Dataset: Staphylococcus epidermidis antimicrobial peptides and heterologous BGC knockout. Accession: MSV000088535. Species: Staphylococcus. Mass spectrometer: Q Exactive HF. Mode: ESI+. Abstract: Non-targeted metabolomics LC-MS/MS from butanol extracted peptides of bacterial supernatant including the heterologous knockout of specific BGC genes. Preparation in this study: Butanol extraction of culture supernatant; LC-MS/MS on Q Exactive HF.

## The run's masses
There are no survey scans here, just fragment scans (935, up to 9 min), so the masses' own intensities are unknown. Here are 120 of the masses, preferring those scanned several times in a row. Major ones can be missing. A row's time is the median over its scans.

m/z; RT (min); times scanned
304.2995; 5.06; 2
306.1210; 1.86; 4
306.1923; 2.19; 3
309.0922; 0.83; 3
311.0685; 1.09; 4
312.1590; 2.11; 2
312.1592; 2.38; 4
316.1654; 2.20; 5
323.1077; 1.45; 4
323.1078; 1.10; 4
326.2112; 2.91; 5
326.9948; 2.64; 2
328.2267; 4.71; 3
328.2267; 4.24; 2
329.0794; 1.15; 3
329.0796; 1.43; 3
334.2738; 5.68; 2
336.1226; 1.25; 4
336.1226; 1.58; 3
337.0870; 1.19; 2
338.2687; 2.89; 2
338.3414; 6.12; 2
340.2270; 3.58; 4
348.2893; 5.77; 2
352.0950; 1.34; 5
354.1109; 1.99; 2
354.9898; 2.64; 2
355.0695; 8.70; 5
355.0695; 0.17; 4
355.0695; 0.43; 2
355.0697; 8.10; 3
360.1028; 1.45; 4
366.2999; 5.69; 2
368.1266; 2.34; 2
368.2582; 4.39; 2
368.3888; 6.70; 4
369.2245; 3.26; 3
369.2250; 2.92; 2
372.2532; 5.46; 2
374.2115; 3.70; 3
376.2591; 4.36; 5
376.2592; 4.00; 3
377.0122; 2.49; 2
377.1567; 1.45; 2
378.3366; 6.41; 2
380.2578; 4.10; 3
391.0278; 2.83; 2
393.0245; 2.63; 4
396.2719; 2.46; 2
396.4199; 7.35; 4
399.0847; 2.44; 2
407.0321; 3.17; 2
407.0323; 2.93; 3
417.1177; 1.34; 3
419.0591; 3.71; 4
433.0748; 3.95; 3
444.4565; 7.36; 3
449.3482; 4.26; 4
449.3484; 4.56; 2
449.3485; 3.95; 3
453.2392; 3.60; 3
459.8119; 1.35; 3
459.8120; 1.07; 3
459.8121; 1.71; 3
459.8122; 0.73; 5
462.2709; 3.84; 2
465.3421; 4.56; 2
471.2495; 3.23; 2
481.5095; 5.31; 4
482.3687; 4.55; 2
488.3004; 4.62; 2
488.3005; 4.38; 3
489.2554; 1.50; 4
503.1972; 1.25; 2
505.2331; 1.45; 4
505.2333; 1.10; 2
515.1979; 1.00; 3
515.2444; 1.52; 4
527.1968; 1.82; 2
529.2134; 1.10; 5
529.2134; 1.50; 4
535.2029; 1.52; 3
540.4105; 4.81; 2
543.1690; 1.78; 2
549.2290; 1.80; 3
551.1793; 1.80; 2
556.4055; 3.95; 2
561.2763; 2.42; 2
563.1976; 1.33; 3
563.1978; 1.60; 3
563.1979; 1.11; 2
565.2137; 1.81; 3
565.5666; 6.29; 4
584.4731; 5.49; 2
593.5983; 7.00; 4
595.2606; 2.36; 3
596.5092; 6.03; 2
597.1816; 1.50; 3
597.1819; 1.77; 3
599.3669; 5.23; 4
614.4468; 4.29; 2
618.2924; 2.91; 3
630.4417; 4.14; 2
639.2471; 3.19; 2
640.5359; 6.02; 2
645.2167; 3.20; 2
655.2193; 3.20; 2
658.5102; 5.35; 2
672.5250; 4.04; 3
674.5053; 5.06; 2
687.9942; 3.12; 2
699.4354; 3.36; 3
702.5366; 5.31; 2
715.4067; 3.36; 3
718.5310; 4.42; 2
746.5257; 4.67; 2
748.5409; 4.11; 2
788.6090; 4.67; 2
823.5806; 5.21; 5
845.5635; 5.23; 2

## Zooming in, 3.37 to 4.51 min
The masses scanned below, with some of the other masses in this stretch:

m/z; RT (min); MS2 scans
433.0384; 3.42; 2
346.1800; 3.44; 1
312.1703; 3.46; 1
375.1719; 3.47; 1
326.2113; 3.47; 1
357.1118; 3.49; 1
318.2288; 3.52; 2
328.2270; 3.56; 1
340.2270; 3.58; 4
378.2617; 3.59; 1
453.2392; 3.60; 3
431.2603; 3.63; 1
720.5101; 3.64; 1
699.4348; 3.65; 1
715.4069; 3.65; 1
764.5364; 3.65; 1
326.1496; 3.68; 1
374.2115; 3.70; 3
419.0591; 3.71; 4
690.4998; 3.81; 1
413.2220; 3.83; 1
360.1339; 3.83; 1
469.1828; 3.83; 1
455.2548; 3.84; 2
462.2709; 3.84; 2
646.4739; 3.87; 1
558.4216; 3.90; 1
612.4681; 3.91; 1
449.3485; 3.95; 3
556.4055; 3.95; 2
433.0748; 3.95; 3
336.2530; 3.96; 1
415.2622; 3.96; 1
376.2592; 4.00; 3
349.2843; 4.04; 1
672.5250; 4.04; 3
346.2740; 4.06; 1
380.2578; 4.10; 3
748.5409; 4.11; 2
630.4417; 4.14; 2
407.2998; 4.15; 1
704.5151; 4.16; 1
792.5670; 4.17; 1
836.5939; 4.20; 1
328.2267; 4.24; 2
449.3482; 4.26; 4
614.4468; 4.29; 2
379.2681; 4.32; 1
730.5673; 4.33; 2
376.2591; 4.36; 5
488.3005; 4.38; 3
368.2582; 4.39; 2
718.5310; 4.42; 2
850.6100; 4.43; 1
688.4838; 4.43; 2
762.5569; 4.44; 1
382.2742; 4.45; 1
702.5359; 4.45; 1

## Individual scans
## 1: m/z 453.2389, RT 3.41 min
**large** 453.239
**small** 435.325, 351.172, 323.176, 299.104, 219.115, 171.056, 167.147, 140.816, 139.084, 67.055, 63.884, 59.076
Best ion formula, uncertain: C21H38N2NaO5S+. A better scan would help confirm this. (p = 0.75).
Fragment ions:
- 453.239: C21H38N2NaO5S+ (precursor)
- 351.172: C16H28N2NaO3S+
- 299.104: C11H20N2NaO4S+
- 139.084: C5H12N2NaO+
- 67.055: C5H7+

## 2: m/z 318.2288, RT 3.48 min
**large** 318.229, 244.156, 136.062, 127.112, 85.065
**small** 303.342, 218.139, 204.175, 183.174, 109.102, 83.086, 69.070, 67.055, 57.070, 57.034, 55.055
Candidate ion formulas, none certain: C17H28N5O+ 0.41. Fragments with one fitting formula: 136.062 C5H6N5+, 127.112 C8H15O+, 109.102 C8H13+, 85.065 C5H9O+, 83.086 C6H11+.

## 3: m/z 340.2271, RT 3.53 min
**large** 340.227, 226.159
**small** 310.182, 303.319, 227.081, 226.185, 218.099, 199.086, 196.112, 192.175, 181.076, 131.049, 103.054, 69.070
Best ion formula, uncertain: C22H30NO2+. (p = 0.62).
Possible structures for C22H29NO2 [M+H]+ (probability):
- CC(C)(C)c1ccc(CCCNC(Cc2ccccc2)C(=O)O)cc1: 0.18
- other: 0.82
Fragment ions:
- 340.227: C22H30NO2+ (precursor)
- 226.159: C16H20N+
- 196.112: C14H14N+
- 192.175: C13H22N+
- 131.049: C9H7O+
- 103.054: C8H7+
- 69.070: C5H9+

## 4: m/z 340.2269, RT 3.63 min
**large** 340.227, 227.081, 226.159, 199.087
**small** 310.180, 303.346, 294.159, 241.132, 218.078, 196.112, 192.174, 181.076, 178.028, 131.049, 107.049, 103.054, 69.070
Best ion formula, uncertain: C22H30NO2+.

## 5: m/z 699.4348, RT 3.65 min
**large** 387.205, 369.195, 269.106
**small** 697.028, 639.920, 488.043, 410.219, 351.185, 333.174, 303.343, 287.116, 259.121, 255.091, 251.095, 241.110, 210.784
Candidate ion formulas, none certain: C36H64N2O9P+ 0.12.

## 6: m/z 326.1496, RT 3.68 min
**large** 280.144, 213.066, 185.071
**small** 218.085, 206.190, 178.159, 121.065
Likely formula C18H19N3O3 ([M+H]+, ion C18H20N3O3+). (p = 0.99).
Possible structures for C18H19N3O3 [M+H]+ (probability):
- CC(C)CC(NC(=O)c1cc2c(cn1)[nH]c1ccccc12)C(=O)O: 0.22
- CCC(C)C(NC(=O)c1cc2c(cn1)[nH]c1ccccc12)C(=O)O: 0.18
- other: 0.60
Fragment ions:
- 280.144: C17H18N3O+ (CH2O2 lost)
- 213.066: C12H9N2O2+
- 185.071: C11H9N2O+

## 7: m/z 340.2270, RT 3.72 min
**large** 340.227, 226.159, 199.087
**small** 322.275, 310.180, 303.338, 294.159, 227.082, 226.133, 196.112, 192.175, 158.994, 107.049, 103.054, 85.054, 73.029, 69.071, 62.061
Best ion formula, uncertain: C22H30NO2+.

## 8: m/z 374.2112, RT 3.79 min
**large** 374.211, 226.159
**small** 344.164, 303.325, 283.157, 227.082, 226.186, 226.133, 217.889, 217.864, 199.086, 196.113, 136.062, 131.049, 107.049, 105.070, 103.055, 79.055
The ion is C25H28NO2+. (p = 0.99).
Fragment ions:
- 374.211: C25H28NO2+ (precursor)
- 226.159: C16H20N+
- 131.049: C9H7O+
- 107.049: C7H7O+
- 103.055: C8H7+
- 79.055: C6H7+

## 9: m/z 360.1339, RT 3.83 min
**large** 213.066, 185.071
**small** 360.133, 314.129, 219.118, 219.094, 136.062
Likely formula C21H17N3O3 ([M+H]+, ion C21H18N3O3+). (p = 0.98). Class: Carboxylic acids and derivatives.
Possible structures for C21H17N3O3 [M+H]+ (probability):
- O=C(NC(Cc1ccccc1)C(=O)O)c1cc2c(cn1)[nH]c1ccccc12: 0.48
- O=C(NC(Cc1ccccc1)C(=O)O)c1nccc2c1[nH]c1ccccc12: 0.27
- other: 0.25
Fragment ions:
- 360.133: C21H18N3O3+ (precursor)
- 314.129: C20H16N3O+ (CH2O2 lost)
- 213.066: C12H9N2O2+
- 185.071: C11H9N2O+

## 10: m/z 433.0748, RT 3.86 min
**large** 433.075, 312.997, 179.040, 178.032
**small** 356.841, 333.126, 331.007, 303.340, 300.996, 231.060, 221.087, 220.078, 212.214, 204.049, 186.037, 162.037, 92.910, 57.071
Best ion formula, uncertain: C18H23Cl2N2O4S+. (p = 0.58).
Fragment ions:
- 433.075: C18H23Cl2N2O4S+ (precursor)
- 312.997: C13H11Cl2N2OS+
- 300.996: C12H11Cl2N2OS+
- 231.060: C12H11N2OS+
- 204.049: C11H10NOS+
- 186.037: C11H8NS+
- 179.040: C8H13Cl2+
- 178.032: C9H8NOS+
- 162.037: C9H8NS+
- 57.071: C4H9+

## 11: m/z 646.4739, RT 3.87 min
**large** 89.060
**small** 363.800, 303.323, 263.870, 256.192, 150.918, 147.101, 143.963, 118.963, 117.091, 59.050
Likely formula C31H64O12 ([M+NH4]+, ion C31H68NO12+). (p = 0.91).
Fragment ions:
- 256.192: C14H26NO3+
- 147.101: C7H15O3+
- 117.091: C6H13O2+
- 89.060: C4H9O2+
- 59.050: C3H7O+

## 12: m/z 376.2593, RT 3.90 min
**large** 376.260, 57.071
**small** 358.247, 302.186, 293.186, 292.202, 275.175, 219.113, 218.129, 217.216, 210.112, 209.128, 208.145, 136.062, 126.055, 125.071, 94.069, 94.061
[M+H]+ of C21H33N3O3, probably CC(C)(C)C(=O)Nc1cc(NC(=O)C(C)(C)C)cc(NC(=O)C(C)(C)C)c1. (p = 0.74). Class: Benzene and substituted derivatives.
Possible structures for C21H33N3O3 [M+H]+ (probability):
- CC(C)(C)C(=O)Nc1cc(NC(=O)C(C)(C)C)cc(NC(=O)C(C)(C)C)c1: 0.74
- other: 0.26
Fragment ions:
- 376.260: C21H34N3O3+ (precursor)
- 302.186: C17H24N3O2+ (C4H10O lost)
- 293.186: C16H25N2O3+ (C5H9N lost)
- 292.202: C16H26N3O2+ (C5H8O lost)
- 219.113: C12H15N2O2+
- 218.129: C12H16N3O+
- 217.216: C13H29O2+
- 210.112: C11H16NO3+
- 209.128: C11H17N2O2+
- 208.145: C11H18N3O+
- 126.055: C6H8NO2+
- 125.071: C6H9N2O+
- 57.071: C4H9+

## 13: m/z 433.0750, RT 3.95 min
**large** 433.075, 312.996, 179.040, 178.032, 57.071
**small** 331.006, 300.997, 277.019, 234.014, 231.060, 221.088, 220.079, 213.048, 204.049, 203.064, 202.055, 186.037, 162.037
Best ion formula, uncertain: C18H23Cl2N2O4S+. (p = 0.58).
Fragment ions:
- 433.075: C18H23Cl2N2O4S+ (precursor)
- 300.997: C12H11Cl2N2OS+
- 277.019: C15H11Cl2O+
- 234.014: C12H9ClNS+
- 231.060: C12H11N2OS+
- 221.088: C9H18ClN2S+
- 213.048: C12H9N2S+
- 204.049: C11H10NOS+
- 186.037: C11H8NS+
- 178.032: C9H8NOS+
- 162.037: C9H8NS+
- 57.071: C4H9+

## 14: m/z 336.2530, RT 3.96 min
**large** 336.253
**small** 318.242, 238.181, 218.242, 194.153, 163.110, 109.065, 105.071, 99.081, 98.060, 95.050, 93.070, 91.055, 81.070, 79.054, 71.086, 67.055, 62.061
The ion is C20H34NO3+. (p = 1.00).
Fragment ions:
- 336.253: C20H34NO3+ (precursor)
- 238.181: C14H24NO2+ (C6H10O lost)
- 109.065: C7H9O+
- 105.071: C8H9+
- 99.081: C6H11O+
- 98.060: C5H8NO+
- 95.050: C6H7O+
- 93.070: C7H9+
- 91.055: C7H7+
- 81.070: C6H9+
- 79.054: C6H7+
- 71.086: C5H11+
- 67.055: C5H7+
- 62.061: C2H8NO+

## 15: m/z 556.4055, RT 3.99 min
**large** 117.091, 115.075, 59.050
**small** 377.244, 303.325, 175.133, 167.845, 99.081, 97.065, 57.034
Likely formula C27H54O10 ([M+NH4]+, ion C27H58NO10+). (p = 0.95). Class: Organooxygen compounds.
Possible structures for C27H54O10 [M+NH4]+ (probability):
- CC(O)COC(C)COC(C)COC(C)COC(C)COC(C)COC(C)COC(C)COCC1CO1 (in silico): 0.11
- CC(CO)OCC(C)OCC(C)OCC(C)OCC(C)OCC(C)OCC(C)OCC(C)OCC1CO1 (in silico): 0.03
- other: 0.86
Fragment ions:
- 117.091: C6H13O2+
- 115.075: C6H11O2+
- 99.081: C6H11O+
- 97.065: C6H9O+
- 59.050: C3H7O+
- 57.034: C3H5O+

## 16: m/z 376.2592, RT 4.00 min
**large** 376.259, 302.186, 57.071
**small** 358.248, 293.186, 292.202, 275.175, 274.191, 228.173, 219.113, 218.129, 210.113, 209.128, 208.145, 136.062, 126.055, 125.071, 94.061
[M+H]+ of C21H33N3O3, probably CC(C)(C)C(=O)Nc1cc(NC(=O)C(C)(C)C)cc(NC(=O)C(C)(C)C)c1. (p = 0.75). Class: Benzene and substituted derivatives.
Possible structures for C21H33N3O3 [M+H]+ (probability):
- CC(C)(C)C(=O)Nc1cc(NC(=O)C(C)(C)C)cc(NC(=O)C(C)(C)C)c1: 0.75
- other: 0.25
Fragment ions:
- 376.259: C21H34N3O3+ (precursor)
- 302.186: C17H24N3O2+ (C4H10O lost)
- 292.202: C16H26N3O2+ (C5H8O lost)
- 219.113: C12H15N2O2+
- 218.129: C12H16N3O+
- 210.113: C11H16NO3+
- 209.128: C11H17N2O2+
- 208.145: C11H18N3O+
- 126.055: C6H8NO2+
- 125.071: C6H9N2O+
- 57.071: C4H9+

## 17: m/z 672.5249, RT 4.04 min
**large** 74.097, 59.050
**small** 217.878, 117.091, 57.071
Fragments with one fitting formula: 117.091 C6H13O2+, 74.097 C4H12N+, 59.050 C3H7O+.

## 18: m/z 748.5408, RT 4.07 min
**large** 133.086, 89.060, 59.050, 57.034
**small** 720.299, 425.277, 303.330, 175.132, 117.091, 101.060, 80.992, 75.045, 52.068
Likely formula C36H74O14 ([M+NH4]+, ion C36H78NO14+). (p = 0.78).
Possible structures for C36H74O14 [M+NH4]+ (probability):
- CC(CO)OCC(C)OCC(C)OCC(C)OCC(C)OCC(C)OCC(C)OCC(C)OCC(C)OCC(C)OCCOCCOCCO (in silico): 0.14
- OCCCOCCCOCCCOCCCOCC(COCCCOCCCOCCCOCCCO)OCCCOCCCOCCCO: 0.03
- other: 0.83
Fragment ions:
- 175.132: C9H19O3+
- 133.086: C6H13O3+
- 117.091: C6H13O2+
- 101.060: C5H9O2+
- 89.060: C4H9O2+
- 75.045: C3H7O2+
- 59.050: C3H7O+
- 57.034: C3H5O+

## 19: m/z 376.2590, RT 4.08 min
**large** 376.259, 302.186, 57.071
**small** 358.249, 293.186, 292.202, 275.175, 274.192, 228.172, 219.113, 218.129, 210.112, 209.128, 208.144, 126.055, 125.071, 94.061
[M+H]+ of C21H33N3O3, probably CC(C)(C)C(=O)Nc1cc(NC(=O)C(C)(C)C)cc(NC(=O)C(C)(C)C)c1. (p = 0.75). Class: Benzene and substituted derivatives.
Possible structures for C21H33N3O3 [M+H]+ (probability):
- CC(C)(C)C(=O)Nc1cc(NC(=O)C(C)(C)C)cc(NC(=O)C(C)(C)C)c1: 0.75
- other: 0.25
Fragment ions:
- 376.259: C21H34N3O3+ (precursor)
- 358.249: C21H32N3O2+ (H2O lost)
- 275.175: C16H23N2O2+
- 219.113: C12H15N2O2+
- 218.129: C12H16N3O+
- 210.112: C11H16NO3+
- 209.128: C11H17N2O2+
- 126.055: C6H8NO2+
- 125.071: C6H9N2O+
- 57.071: C4H9+

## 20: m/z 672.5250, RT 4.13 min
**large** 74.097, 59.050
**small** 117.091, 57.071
Candidate ion formulas, none certain: C38H74NO6S+ 0.19. Fragments with one fitting formula: 117.091 C6H13O2+, 74.097 C4H12N+, 59.050 C3H7O+.

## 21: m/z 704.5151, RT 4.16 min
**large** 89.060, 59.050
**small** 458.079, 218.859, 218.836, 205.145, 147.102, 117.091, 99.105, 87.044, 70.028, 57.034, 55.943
Likely formula C34H70O13 ([M+NH4]+, ion C34H74NO13+). (p = 0.90). Class: Organooxygen compounds.
Fragment ions:
- 147.102: C7H15O3+
- 117.091: C6H13O2+
- 89.060: C4H9O2+
- 87.044: C4H7O2+
- 59.050: C3H7O+

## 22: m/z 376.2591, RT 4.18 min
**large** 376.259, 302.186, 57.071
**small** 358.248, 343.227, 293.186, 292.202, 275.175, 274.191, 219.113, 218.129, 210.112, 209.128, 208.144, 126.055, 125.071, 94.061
[M+H]+ of C21H33N3O3, probably CC(C)(C)C(=O)Nc1cc(NC(=O)C(C)(C)C)cc(NC(=O)C(C)(C)C)c1.

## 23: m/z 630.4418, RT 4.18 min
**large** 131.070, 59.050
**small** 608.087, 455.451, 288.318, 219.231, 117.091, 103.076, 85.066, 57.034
Likely formula C30H60O12 ([M+NH4]+, ion C30H64NO12+). (p = 0.94).
Possible structures for C30H60O12 [M+NH4]+ (probability):
- CC(O)COC(C)COC(C)COC(C)COC(C)COC(C)COC(C)COC(C)COC(C)COC(C)C(=O)O (in silico): 0.11
- CC(O)COC(C)COC(C)COC(C)COC(C)COC(C)COC(C)COC(C)COC(C)COCCC(=O)O: 0.04
- other: 0.85
Fragment ions:
- 131.070: C6H11O3+
- 117.091: C6H13O2+
- 103.076: C5H11O2+
- 59.050: C3H7O+
- 57.034: C3H5O+

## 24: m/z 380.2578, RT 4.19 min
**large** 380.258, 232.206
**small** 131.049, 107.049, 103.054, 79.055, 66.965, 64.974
The ion is C25H34NO2+. (p = 0.99).
Fragment ions:
- 380.258: C25H34NO2+ (precursor)
- 131.049: C9H7O+
- 107.049: C7H7O+
- 103.054: C8H7+
- 79.055: C6H7+

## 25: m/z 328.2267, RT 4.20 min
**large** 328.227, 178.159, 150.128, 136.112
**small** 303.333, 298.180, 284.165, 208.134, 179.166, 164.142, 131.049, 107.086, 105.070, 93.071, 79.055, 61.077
Likely formula C21H29NO2 ([M+H]+, ion C21H30NO2+). (p = 0.89).
Fragment ions:
- 328.227: C21H30NO2+ (precursor)
- 298.180: C19H24NO2+ (C2H6 lost)
- 284.165: C18H22NO2+ (C3H8 lost)
- 208.134: C12H18NO2+
- 178.159: C12H20N+
- 150.128: C10H16N+
- 136.112: C9H14N+
- 131.049: C9H7O+
- 107.086: C8H11+
- 105.070: C8H9+
- 93.071: C7H9+
- 79.055: C6H7+

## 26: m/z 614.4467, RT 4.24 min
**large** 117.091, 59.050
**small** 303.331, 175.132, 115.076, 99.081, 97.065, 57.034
Likely formula C30H60O11 ([M+NH4]+, ion C30H64NO11+). (p = 0.95). Class: Organooxygen compounds.
Possible structures for C30H60O11 [M+NH4]+ (probability):
- CC(O)COC(C)COC(C)COC(C)COC(C)COC(C)COC(C)COC(C)COC(C)COCC1CO1 (in silico): 0.16
- CC(CO)OCC(C)OCC(C)OCC(C)OCC(C)OCC(C)OCC(C)OCC(C)OCC(C)OCC1CO1 (in silico): 0.06
- other: 0.78
Fragment ions:
- 175.132: C9H19O3+
- 117.091: C6H13O2+
- 115.076: C6H11O2+
- 59.050: C3H7O+
- 57.034: C3H5O+

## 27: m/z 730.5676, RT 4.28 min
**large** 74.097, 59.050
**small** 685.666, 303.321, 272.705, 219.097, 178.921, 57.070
Fragments with one fitting formula: 74.097 C4H12N+, 59.050 C3H7O+, 57.070 C4H9+.

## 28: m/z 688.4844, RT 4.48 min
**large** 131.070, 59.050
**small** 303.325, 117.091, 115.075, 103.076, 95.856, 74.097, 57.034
Likely formula C33H66O13 ([M+NH4]+, ion C33H70NO13+). (p = 0.95). Class: Organooxygen compounds.
Possible structures for C33H66O13 [M+NH4]+ (probability):
- CC(O)COC(C)COC(C)COC(C)COC(C)COC(C)COC(C)COC(C)COC(C)COC(C)COC(C)C(=O)O (in silico): 0.10
- CC(O)COC(C)COC(C)COC(C)COC(C)COC(C)COC(C)COC(C)COC(C)COC(C)COCCC(=O)O: 0.08
- other: 0.82
Fragment ions:
- 131.070: C6H11O3+
- 117.091: C6H13O2+
- 103.076: C5H11O2+
- 59.050: C3H7O+

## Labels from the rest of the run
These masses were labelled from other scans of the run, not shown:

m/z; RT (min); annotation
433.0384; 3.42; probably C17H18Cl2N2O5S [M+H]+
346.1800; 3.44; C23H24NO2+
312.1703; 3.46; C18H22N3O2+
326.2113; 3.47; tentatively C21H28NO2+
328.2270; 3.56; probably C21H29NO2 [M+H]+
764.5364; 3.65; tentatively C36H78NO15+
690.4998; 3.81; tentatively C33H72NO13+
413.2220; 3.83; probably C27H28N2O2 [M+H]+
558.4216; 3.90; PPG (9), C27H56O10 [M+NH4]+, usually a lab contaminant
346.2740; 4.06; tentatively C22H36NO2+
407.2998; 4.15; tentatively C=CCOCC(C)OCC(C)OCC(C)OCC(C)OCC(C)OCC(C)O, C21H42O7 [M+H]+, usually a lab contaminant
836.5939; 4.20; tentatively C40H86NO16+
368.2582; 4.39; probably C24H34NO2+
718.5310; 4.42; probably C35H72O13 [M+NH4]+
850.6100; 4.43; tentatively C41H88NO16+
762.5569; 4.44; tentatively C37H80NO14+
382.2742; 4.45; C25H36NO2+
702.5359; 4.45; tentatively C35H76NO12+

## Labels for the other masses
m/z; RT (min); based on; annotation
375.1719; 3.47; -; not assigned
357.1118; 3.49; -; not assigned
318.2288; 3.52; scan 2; not assigned
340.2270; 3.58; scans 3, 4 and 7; tentatively C22H30NO2+
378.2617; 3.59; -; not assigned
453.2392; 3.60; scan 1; tentatively C21H38N2NaO5S+
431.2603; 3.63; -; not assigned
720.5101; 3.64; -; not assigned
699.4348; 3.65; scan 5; not assigned
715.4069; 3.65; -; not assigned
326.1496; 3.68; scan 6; probably C18H19N3O3 [M+H]+
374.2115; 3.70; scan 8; C25H28NO2+
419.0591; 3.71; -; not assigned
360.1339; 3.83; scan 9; probably C21H17N3O3 [M+H]+
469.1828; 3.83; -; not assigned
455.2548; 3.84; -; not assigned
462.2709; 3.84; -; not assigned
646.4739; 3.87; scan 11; probably C31H64O12 [M+NH4]+
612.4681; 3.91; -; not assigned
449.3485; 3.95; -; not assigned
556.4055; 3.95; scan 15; probably C27H54O10 [M+NH4]+
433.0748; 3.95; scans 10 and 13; tentatively C18H23Cl2N2O4S+
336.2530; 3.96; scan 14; C20H34NO3+
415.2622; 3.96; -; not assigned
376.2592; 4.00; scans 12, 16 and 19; likely CC(C)(C)C(=O)Nc1cc(NC(=O)C(C)(C)C)cc(NC(=O)C(C)(C)C)c1, C21H33N3O3 [M+H]+, usually a lab contaminant
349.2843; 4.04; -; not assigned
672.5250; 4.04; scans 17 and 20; not assigned
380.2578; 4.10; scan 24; C25H34NO2+
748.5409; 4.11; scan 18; probably C36H74O14 [M+NH4]+
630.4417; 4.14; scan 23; probably C30H60O12 [M+NH4]+
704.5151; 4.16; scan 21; probably C34H70O13 [M+NH4]+
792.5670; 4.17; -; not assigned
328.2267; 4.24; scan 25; probably C21H29NO2 [M+H]+
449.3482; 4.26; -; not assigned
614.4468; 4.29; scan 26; probably C30H60O11 [M+NH4]+
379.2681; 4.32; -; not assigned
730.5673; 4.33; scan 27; not assigned
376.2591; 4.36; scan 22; likely CC(C)(C)C(=O)Nc1cc(NC(=O)C(C)(C)C)cc(NC(=O)C(C)(C)C)c1, C21H33N3O3 [M+H]+, usually a lab contaminant
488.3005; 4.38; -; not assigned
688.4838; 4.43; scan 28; probably C33H66O13 [M+NH4]+